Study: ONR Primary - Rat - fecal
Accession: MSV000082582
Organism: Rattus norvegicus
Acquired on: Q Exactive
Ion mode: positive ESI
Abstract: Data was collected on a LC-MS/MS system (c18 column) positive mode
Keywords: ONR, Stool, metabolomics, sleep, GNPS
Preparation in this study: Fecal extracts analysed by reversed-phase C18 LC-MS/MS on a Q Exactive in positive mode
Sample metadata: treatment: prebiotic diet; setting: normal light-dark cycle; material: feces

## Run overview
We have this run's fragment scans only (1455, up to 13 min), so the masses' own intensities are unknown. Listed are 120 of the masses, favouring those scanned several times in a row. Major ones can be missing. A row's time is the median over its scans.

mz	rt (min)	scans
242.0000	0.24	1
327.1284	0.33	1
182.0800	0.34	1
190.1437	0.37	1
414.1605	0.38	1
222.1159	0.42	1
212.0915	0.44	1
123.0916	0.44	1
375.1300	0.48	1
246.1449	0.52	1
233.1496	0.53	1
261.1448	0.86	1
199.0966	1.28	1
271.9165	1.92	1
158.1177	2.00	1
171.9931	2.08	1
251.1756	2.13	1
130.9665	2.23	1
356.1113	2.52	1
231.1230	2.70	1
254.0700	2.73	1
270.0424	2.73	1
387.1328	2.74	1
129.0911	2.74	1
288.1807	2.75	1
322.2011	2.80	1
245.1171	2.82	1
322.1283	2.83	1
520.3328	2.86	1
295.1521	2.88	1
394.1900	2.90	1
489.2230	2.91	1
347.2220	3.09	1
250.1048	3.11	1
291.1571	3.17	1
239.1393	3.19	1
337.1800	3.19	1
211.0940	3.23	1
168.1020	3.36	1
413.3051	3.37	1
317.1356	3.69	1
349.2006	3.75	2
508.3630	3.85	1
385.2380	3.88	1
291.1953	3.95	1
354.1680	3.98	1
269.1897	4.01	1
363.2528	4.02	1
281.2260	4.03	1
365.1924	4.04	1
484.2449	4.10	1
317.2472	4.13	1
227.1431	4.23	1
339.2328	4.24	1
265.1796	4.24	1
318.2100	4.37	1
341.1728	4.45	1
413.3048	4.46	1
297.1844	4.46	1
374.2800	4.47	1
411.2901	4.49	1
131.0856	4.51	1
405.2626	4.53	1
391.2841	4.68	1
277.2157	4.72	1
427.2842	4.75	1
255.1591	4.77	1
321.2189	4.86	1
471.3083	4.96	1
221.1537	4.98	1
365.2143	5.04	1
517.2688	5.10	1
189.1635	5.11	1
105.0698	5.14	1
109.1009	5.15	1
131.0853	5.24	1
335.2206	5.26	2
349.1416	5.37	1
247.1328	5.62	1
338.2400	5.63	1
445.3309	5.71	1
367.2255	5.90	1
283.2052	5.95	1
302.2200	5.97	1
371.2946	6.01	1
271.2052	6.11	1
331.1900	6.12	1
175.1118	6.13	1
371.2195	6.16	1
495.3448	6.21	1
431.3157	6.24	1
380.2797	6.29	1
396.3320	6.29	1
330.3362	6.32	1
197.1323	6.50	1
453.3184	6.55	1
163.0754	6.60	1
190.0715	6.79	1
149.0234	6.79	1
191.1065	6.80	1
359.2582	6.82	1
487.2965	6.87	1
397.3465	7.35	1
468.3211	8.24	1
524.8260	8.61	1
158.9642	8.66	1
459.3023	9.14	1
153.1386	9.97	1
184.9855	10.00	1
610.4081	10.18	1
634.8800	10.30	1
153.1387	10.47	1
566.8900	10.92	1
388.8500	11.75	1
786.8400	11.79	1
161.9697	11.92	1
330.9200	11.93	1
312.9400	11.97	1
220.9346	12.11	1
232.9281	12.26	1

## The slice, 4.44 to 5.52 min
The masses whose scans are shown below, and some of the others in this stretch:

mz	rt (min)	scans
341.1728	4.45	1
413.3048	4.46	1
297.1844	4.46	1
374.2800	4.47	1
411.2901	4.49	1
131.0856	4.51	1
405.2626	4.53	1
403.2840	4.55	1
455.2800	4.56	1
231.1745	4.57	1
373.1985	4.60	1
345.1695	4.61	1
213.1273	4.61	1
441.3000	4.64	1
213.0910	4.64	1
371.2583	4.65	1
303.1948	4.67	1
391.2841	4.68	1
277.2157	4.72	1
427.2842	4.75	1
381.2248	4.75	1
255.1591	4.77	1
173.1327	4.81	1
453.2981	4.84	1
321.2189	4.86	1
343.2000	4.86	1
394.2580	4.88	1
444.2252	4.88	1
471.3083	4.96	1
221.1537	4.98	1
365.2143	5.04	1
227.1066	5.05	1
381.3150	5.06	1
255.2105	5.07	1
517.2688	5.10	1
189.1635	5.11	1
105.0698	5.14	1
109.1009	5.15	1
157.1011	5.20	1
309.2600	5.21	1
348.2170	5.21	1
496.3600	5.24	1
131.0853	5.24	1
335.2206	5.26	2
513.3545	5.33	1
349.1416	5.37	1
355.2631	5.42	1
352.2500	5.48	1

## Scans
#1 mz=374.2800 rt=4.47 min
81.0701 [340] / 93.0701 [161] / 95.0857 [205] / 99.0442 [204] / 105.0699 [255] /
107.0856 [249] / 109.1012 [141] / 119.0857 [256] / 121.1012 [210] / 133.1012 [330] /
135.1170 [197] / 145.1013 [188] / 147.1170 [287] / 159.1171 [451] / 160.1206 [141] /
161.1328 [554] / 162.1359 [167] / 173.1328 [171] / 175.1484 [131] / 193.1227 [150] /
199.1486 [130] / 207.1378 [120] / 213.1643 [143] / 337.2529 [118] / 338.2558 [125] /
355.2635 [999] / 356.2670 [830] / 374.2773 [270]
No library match. No confident formula. Fragments with one fitting formula: 173.1328 C13H17+, 161.1328 C12H17+, 159.1171 C12H15+, 147.1170 C11H15+, 145.1013 C11H13+, 135.1170 C10H15+, 133.1012 C10H13+, 121.1012 C9H13+, 119.0857 C9H11+, 109.1012 C8H13+, 107.0856 C8H11+, 105.0699 C8H9+, 99.0442 C5H7O2+, 95.0857 C7H11+, 93.0701 C7H9+, 81.0701 C6H9+.

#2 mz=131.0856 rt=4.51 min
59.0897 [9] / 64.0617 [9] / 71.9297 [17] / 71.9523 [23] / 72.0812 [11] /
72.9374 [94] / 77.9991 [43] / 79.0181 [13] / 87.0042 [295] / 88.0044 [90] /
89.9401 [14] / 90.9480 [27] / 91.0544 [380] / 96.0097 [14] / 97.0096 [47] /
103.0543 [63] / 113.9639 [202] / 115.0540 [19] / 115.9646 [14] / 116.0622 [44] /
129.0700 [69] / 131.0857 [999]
Tentative composition C10H11+.

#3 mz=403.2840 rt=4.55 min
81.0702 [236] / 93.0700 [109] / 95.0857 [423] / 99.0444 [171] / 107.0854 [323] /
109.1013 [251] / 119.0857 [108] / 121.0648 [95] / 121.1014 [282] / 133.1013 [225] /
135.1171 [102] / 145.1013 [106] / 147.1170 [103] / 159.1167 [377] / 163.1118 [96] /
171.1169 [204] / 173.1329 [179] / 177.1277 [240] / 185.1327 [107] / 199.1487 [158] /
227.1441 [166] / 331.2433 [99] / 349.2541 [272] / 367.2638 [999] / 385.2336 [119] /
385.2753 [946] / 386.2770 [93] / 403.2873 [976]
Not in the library, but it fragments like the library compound (CC(CCC(=O)O)C1CCC2C3CC(=O)C4CC(O)CCC4(C)C3CCC12C) offset by +12.0000 = +C. Formula C25H38O4, [M+H]+. Treat the relationship as a lead only.
Peak formulas, by exact mass:
m/z 81.0702 C6H9+
m/z 93.0700 C7H9+
m/z 95.0857 C7H11+
m/z 107.0854 C8H11+
m/z 109.1013 C8H13+
m/z 119.0857 C9H11+
m/z 121.0648 C8H9O+
m/z 121.1014 C9H13+
m/z 133.1013 C10H13+
m/z 135.1171 C10H15+
m/z 145.1013 C11H13+
m/z 147.1170 C11H15+
m/z 159.1167 C12H15+
m/z 163.1118 C11H15O+
m/z 171.1169 C13H15+
m/z 173.1329 C13H17+
m/z 177.1277 C12H17O+
m/z 185.1327 C14H17+
m/z 199.1487 C15H19+
m/z 227.1441 C16H19O+ (loss of C9H20O3)
m/z 349.2541 C25H33O+ (loss of 3 H2O)
m/z 367.2638 C25H35O2+ (loss of 2 H2O)
m/z 385.2753 C25H37O3+ (loss of H2O)
m/z 403.2873 C25H39O4+ precursor

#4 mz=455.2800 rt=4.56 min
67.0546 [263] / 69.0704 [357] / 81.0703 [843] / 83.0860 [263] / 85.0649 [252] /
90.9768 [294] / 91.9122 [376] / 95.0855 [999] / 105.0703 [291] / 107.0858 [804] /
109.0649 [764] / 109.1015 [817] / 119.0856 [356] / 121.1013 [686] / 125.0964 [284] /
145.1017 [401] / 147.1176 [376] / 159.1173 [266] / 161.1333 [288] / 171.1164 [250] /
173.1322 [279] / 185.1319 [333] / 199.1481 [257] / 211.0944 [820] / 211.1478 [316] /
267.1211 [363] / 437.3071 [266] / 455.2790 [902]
Tentative composition C28H39O5+.
Peak formulas, by exact mass:
m/z 67.0546 C5H7+
m/z 69.0704 C5H9+
m/z 81.0703 C6H9+
m/z 83.0860 C6H11+
m/z 85.0649 C5H9O+
m/z 95.0855 C7H11+
m/z 105.0703 C8H9+
m/z 107.0858 C8H11+
m/z 109.0649 C7H9O+
m/z 109.1015 C8H13+
m/z 119.0856 C9H11+
m/z 121.1013 C9H13+
m/z 125.0964 C8H13O+
m/z 145.1017 C11H13+
m/z 147.1176 C11H15+
m/z 159.1173 C12H15+
m/z 161.1333 C12H17+
m/z 171.1164 C13H15+
m/z 173.1322 C13H17+
m/z 185.1319 C14H17+
m/z 199.1481 C15H19+
m/z 211.1478 C16H19+
m/z 455.2790 C28H39O5+ precursor

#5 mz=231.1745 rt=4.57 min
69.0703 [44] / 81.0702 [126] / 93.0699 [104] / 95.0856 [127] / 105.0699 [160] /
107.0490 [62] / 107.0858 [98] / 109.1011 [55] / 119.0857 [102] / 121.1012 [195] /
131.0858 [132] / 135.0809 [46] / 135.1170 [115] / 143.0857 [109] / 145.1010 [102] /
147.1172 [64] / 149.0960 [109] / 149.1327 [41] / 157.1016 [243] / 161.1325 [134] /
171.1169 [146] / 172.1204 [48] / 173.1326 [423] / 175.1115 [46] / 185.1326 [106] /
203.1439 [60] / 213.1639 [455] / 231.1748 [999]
The ion is C16H23O+.
Peak formulas, by exact mass:
m/z 69.0703 C5H9+ (loss of C11H14O)
m/z 81.0702 C6H9+ (loss of C10H14O)
m/z 93.0699 C7H9+ (loss of C9H14O)
m/z 95.0856 C7H11+ (loss of C9H12O)
m/z 105.0699 C8H9+ (loss of C8H14O)
m/z 107.0490 C7H7O+ (loss of C9H16)
m/z 107.0858 C8H11+ (loss of C8H12O)
m/z 109.1011 C8H13+ (loss of C8H10O)
m/z 119.0857 C9H11+ (loss of C7H12O)
m/z 121.1012 C9H13+ (loss of C7H10O)
m/z 131.0858 C10H11+ (loss of C6H12O)
m/z 135.0809 C9H11O+ (loss of C7H12)
m/z 135.1170 C10H15+ (loss of C6H8O)
m/z 143.0857 C11H11+ (loss of C5H12O)
m/z 145.1010 C11H13+ (loss of C5H10O)
m/z 147.1172 C11H15+ (loss of C5H8O)
m/z 149.0960 C10H13O+ (loss of C6H10)
m/z 149.1327 C11H17+ (loss of C5H6O)
m/z 157.1016 C12H13+ (loss of C4H10O)
m/z 161.1325 C12H17+ (loss of C4H6O)
m/z 171.1169 C13H15+ (loss of C3H8O)
m/z 173.1326 C13H17+ (loss of C3H6O)
m/z 175.1115 C12H15O+ (loss of C4H8)
m/z 185.1326 C14H17+ (loss of C2H6O)
m/z 203.1439 C14H19O+ (loss of C2H4)
m/z 213.1639 C16H21+ (loss of H2O)
m/z 231.1748 C16H23O+ precursor

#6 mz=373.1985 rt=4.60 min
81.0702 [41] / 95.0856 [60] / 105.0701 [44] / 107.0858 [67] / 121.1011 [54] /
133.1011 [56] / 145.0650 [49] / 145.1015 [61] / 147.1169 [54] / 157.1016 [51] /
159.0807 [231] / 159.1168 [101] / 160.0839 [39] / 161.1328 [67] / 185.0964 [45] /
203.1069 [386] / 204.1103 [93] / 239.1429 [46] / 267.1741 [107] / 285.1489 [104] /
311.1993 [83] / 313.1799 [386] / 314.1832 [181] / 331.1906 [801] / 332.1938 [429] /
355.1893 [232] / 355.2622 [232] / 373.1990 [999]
C20H30NaO5+; most likely C20H30O5 as [M+Na]+. No structure assigned.
Peak formulas, by exact mass:
m/z 81.0702 C6H9+
m/z 95.0856 C7H11+
m/z 105.0701 C8H9+
m/z 107.0858 C8H11+
m/z 121.1011 C9H13+
m/z 133.1011 C10H13+
m/z 145.0650 C10H9O+
m/z 145.1015 C11H13+
m/z 147.1169 C11H15+
m/z 157.1016 C12H13+
m/z 159.0807 C11H11O+
m/z 159.1168 C12H15+
m/z 161.1328 C12H17+
m/z 185.0964 C13H13O+
m/z 203.1069 C13H15O2+ (loss of C7H15NaO3)
m/z 239.1429 C17H19O+
m/z 267.1741 C19H23O+
m/z 285.1489 C18H21O3+
m/z 311.1993 C19H28NaO2+ (loss of CH2O3)
m/z 313.1799 C20H25O3+
m/z 331.1906 C20H27O4+
m/z 355.1893 C20H28NaO4+ (loss of H2O)
m/z 373.1990 C20H30NaO5+ precursor

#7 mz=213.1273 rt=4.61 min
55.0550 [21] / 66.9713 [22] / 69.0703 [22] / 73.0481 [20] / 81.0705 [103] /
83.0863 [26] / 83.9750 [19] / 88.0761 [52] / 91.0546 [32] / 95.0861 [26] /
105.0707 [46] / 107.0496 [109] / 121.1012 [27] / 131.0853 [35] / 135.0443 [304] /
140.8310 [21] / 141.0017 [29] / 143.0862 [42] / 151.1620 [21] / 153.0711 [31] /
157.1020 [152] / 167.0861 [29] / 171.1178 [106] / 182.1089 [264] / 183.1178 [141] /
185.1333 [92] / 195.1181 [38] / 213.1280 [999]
The ion is C15H17O+.
Peak formulas, by exact mass:
m/z 55.0550 C4H7+ (loss of C11H10O)
m/z 69.0703 C5H9+ (loss of C10H8O)
m/z 81.0705 C6H9+ (loss of C9H8O)
m/z 83.0863 C6H11+ (loss of C9H6O)
m/z 91.0546 C7H7+ (loss of C8H10O)
m/z 95.0861 C7H11+ (loss of C8H6O)
m/z 105.0707 C8H9+ (loss of C7H8O)
m/z 107.0496 C7H7O+ (loss of C8H10)
m/z 121.1012 C9H13+ (loss of C6H4O)
m/z 131.0853 C10H11+ (loss of C5H6O)
m/z 143.0862 C11H11+ (loss of C4H6O)
m/z 157.1020 C12H13+ (loss of C3H4O)
m/z 167.0861 C13H11+ (loss of C2H6O)
m/z 171.1178 C13H15+ (loss of C2H2O)
m/z 182.1089 C14H14+•
m/z 183.1178 C14H15+ (loss of CH2O)
m/z 185.1333 C14H17+ (loss of CO)
m/z 213.1280 C15H17O+ precursor
Chance of each structure for C15H18O2 [M+H-H2O]+:
15% Dehydrocostus lactone, C=C1C(=O)OC2C1CCC(=C)C1CCC(=C)C12
85% none of these

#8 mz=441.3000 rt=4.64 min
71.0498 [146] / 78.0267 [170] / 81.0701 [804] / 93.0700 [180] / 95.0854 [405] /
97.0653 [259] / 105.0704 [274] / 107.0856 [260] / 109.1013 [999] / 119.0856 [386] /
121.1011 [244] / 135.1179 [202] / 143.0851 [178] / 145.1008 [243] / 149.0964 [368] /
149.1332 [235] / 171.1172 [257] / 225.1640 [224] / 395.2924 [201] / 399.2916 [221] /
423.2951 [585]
The ion is C28H41O4+.
Peak formulas, by exact mass:
m/z 71.0498 C4H7O+
m/z 81.0701 C6H9+
m/z 93.0700 C7H9+
m/z 95.0854 C7H11+
m/z 97.0653 C6H9O+
m/z 105.0704 C8H9+
m/z 107.0856 C8H11+
m/z 109.1013 C8H13+
m/z 119.0856 C9H11+
m/z 121.1011 C9H13+
m/z 135.1179 C10H15+
m/z 143.0851 C11H11+
m/z 145.1008 C11H13+
m/z 149.0964 C10H13O+
m/z 149.1332 C11H17+
m/z 171.1172 C13H15+
m/z 225.1640 C17H21+
m/z 399.2916 C26H39O3+ (loss of C2H2O)

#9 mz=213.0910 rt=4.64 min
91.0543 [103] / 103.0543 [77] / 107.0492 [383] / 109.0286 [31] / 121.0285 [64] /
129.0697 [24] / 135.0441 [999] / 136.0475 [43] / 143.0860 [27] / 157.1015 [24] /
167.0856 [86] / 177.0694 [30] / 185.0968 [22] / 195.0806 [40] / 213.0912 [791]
The ion is C14H13O2+. Class: Stilbenes.
Peak formulas, by exact mass:
m/z 91.0543 C7H7+ (loss of C7H6O2)
m/z 103.0543 C8H7+ (loss of C6H6O2)
m/z 107.0492 C7H7O+ (loss of C7H6O)
m/z 121.0285 C7H5O2+ (loss of C7H8)
m/z 135.0441 C8H7O2+ (loss of C6H6)
m/z 167.0856 C13H11+ (loss of CH2O2)
m/z 195.0806 C14H11O+ (loss of H2O)
m/z 213.0912 C14H13O2+ precursor

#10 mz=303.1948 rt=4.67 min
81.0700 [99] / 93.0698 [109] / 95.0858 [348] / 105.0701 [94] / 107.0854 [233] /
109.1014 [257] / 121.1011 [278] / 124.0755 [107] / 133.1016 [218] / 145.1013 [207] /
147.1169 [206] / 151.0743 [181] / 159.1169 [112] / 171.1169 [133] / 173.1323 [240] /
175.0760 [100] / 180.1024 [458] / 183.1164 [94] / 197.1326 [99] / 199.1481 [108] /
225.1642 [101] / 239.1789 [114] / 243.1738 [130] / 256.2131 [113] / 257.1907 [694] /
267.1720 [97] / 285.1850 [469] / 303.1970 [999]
Tentative composition C19H27O3+. A better scan would help confirm this.
Peak formulas, by exact mass:
m/z 81.0700 C6H9+
m/z 93.0698 C7H9+
m/z 95.0858 C7H11+
m/z 105.0701 C8H9+ (loss of C11H18O3)
m/z 107.0854 C8H11+ (loss of C11H16O3)
m/z 109.1014 C8H13+ (loss of C11H14O3)
m/z 121.1011 C9H13+ (loss of C10H14O3)
m/z 133.1016 C10H13+ (loss of C9H14O3)
m/z 145.1013 C11H13+ (loss of C8H14O3)
m/z 147.1169 C11H15+ (loss of C8H12O3)
m/z 159.1169 C12H15+ (loss of C7H12O3)
m/z 171.1169 C13H15+ (loss of C6H12O3)
m/z 173.1323 C13H17+ (loss of C6H10O3)
m/z 175.0760 C11H11O2+ (loss of C8H16O)
m/z 183.1164 C14H15+ (loss of C5H12O3)
m/z 197.1326 C15H17+ (loss of C4H10O3)
m/z 199.1481 C15H19+ (loss of C4H8O3)
m/z 225.1642 C17H21+ (loss of C2H6O3)
m/z 239.1789 C18H23+ (loss of CH2O2 + H2O)
m/z 243.1738 C17H23O+ (loss of C2H4O2)
m/z 257.1907 C18H25O+ (loss of CH2O2)
m/z 285.1850 C19H25O2+ (loss of H2O)
m/z 303.1970 C19H27O3+ precursor

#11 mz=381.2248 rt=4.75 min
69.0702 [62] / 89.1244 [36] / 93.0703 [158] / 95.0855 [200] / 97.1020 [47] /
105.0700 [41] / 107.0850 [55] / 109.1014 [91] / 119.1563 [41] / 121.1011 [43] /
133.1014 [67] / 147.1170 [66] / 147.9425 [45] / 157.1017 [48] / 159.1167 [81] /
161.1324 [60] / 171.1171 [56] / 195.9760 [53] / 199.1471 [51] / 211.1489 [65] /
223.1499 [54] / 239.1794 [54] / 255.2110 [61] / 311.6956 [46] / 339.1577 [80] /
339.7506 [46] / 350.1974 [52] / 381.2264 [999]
Tentative composition C19H34NaO6+. Another ion of the same compound would help confirm this.
Peak formulas, by exact mass:
m/z 69.0702 C5H9+
m/z 93.0703 C7H9+
m/z 95.0855 C7H11+
m/z 97.1020 C7H13+
m/z 105.0700 C8H9+
m/z 107.0850 C8H11+
m/z 109.1014 C8H13+
m/z 121.1011 C9H13+
m/z 133.1014 C10H13+
m/z 147.1170 C11H15+
m/z 157.1017 C12H13+
m/z 159.1167 C12H15+
m/z 161.1324 C12H17+
m/z 171.1171 C13H15+
m/z 211.1489 C16H19+
m/z 239.1794 C18H23+
m/z 381.2264 C19H34NaO6+ precursor

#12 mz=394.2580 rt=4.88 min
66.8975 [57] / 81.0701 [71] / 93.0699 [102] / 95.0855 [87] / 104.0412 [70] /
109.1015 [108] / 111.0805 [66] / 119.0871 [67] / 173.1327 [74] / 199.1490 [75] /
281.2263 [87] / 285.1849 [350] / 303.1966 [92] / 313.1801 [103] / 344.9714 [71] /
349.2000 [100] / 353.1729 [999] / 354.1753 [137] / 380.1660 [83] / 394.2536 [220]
The ion is C22H36NO5+. A better scan would help confirm this. Some main peaks are unassigned, so the spectrum may be mixed.

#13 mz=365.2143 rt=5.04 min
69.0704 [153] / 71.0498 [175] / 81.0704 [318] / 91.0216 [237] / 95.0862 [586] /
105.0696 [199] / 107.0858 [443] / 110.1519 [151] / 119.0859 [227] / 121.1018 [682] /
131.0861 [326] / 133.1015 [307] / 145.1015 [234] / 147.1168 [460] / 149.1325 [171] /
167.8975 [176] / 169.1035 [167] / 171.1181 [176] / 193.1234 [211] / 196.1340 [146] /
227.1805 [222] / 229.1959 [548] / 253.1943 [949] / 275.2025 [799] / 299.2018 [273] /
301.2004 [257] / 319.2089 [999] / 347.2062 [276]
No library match. No confident formula. Precursor loses CH2O2 to 319.2089. Fragments with one fitting formula: 149.1325 C11H17+, 147.1168 C11H15+, 145.1015 C11H13+, 133.1015 C10H13+, 131.0861 C10H11+, 121.1018 C9H13+, 119.0859 C9H11+, 107.0858 C8H11+, 105.0696 C8H9+, 95.0862 C7H11+, 81.0704 C6H9+, 71.0498 C4H7O+, 69.0704 C5H9+.

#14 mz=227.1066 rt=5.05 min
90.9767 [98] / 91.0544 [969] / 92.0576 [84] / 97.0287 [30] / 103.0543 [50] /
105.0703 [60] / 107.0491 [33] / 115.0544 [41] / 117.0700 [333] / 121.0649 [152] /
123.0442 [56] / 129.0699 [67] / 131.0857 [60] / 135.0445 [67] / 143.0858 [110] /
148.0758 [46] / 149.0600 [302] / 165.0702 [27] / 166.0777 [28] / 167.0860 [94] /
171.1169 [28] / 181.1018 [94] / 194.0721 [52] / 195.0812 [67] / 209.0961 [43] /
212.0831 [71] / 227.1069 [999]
[M+H]+ of C15H14O2; best candidate, uncertain: Pinosylvin methyl ether, COc1cc(O)cc(C=Cc2ccccc2)c1.
Peak formulas, by exact mass:
m/z 91.0544 C7H7+ (loss of C8H8O2)
m/z 103.0543 C8H7+ (loss of C7H8O2)
m/z 105.0703 C8H9+ (loss of C7H6O2)
m/z 115.0544 C9H7+ (loss of C6H8O2)
m/z 117.0700 C9H9+ (loss of C6H6O2)
m/z 121.0649 C8H9O+ (loss of C7H6O)
m/z 123.0442 C7H7O2+ (loss of C8H8)
m/z 129.0699 C10H9+ (loss of C5H6O2)
m/z 131.0857 C10H11+ (loss of C5H4O2)
m/z 135.0445 C8H7O2+ (loss of C7H8)
m/z 143.0858 C11H11+ (loss of C4H4O2)
m/z 149.0600 C9H9O2+ (loss of C6H6)
m/z 167.0860 C13H11+ (loss of C2H4O2)
m/z 181.1018 C14H13+ (loss of CH2O2)
m/z 195.0812 C14H11O+ (loss of CH4O)
m/z 209.0961 C15H13O+ (loss of H2O)
m/z 227.1069 C15H15O2+ precursor
Chance of each structure for C15H14O2 [M+H]+:
64% Pinosylvin methyl ether, COc1cc(O)cc(C=Cc2ccccc2)c1
4% C=C1C(OC)=CC(=O)C1C=Cc1ccccc1
3% 5-methoxy-2-[(E)-2-phenylethenyl]phenol, COc1ccc(C=Cc2ccccc2)c(O)c1
29% none of these

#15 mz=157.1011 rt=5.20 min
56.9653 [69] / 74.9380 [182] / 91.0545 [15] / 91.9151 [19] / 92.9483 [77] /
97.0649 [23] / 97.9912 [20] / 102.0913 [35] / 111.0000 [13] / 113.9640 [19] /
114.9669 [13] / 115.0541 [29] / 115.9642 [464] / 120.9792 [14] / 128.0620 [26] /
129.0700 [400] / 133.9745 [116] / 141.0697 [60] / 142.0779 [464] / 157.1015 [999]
Tentative composition C12H13+.
Peak formulas, by exact mass:
m/z 115.0541 C9H7+ (loss of C3H6)
m/z 129.0700 C10H9+ (loss of C2H4)
m/z 141.0697 C11H9+ (loss of CH4)
m/z 142.0779 C11H10+•
m/z 157.1015 C12H13+ precursor

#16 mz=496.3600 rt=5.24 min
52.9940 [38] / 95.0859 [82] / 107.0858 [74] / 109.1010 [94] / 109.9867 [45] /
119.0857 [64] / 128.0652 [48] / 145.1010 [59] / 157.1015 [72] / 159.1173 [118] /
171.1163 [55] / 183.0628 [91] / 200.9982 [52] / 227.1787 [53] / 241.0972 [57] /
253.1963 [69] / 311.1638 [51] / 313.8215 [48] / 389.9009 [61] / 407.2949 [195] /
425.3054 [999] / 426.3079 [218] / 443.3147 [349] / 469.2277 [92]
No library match. No confident formula. Fragments with one fitting formula: 171.1163 C13H15+, 159.1173 C12H15+, 157.1015 C12H13+, 145.1010 C11H13+, 119.0857 C9H11+, 109.1010 C8H13+, 107.0858 C8H11+, 95.0859 C7H11+.

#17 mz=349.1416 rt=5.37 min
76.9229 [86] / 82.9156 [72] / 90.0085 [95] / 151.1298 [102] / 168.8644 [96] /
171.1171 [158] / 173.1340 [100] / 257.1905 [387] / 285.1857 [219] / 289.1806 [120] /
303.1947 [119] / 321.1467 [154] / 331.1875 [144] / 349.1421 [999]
The ion is C20H22NaO4+. Another ion of the same compound would help confirm this.

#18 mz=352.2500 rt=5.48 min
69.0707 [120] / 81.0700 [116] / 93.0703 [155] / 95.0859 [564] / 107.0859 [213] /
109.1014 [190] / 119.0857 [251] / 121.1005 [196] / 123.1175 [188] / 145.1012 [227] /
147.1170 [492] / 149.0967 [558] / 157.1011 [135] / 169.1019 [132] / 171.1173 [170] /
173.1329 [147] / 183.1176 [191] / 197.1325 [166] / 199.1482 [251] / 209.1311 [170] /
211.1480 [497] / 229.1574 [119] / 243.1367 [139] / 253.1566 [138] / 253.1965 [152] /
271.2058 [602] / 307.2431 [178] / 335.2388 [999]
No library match. No confident formula. Fragments with one fitting formula: 173.1329 C13H17+, 149.0967 C10H13O+, 147.1170 C11H15+, 145.1012 C11H13+, 123.1175 C9H15+, 119.0857 C9H11+, 109.1014 C8H13+, 107.0859 C8H11+, 95.0859 C7H11+, 93.0703 C7H9+, 81.0700 C6H9+.

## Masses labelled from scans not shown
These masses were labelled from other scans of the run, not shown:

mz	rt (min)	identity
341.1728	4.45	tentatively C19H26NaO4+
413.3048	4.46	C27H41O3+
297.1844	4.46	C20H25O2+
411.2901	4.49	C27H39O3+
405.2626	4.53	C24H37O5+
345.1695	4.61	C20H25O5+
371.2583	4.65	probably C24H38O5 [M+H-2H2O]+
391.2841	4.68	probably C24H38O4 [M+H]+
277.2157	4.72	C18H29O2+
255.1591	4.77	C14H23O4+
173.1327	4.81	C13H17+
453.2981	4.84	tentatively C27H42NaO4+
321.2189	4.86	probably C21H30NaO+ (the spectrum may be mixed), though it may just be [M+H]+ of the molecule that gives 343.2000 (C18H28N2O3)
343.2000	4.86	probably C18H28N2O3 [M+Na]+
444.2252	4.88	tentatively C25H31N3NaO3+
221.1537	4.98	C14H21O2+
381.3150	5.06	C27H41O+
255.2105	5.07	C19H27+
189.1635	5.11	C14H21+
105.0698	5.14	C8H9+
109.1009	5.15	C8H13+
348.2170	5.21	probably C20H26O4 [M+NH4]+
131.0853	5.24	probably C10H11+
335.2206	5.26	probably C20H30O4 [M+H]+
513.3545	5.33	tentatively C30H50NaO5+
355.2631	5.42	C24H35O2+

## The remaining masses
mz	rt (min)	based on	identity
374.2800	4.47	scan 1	unassigned
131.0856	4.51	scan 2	tentatively C10H11+
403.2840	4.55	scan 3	probably C25H38O4 [M+H]+
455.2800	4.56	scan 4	tentatively C28H39O5+
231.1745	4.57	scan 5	C16H23O+
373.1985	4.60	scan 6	probably C20H30O5 [M+Na]+
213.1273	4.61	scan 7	C15H17O+
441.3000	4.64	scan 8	C28H41O4+
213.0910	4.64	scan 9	C14H13O2+
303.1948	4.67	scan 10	tentatively C19H27O3+
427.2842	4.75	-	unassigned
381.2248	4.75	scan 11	tentatively C19H34NaO6+
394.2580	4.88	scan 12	probably C22H36NO5+ (the spectrum may be mixed)
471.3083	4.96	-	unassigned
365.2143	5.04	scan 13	unassigned
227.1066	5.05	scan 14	tentatively Pinosylvin methyl ether, C15H14O2 [M+H]+
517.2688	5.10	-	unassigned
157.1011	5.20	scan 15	tentatively C12H13+
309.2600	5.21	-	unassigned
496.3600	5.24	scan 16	unassigned
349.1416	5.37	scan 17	probably C20H22NaO4+
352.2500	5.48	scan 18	unassigned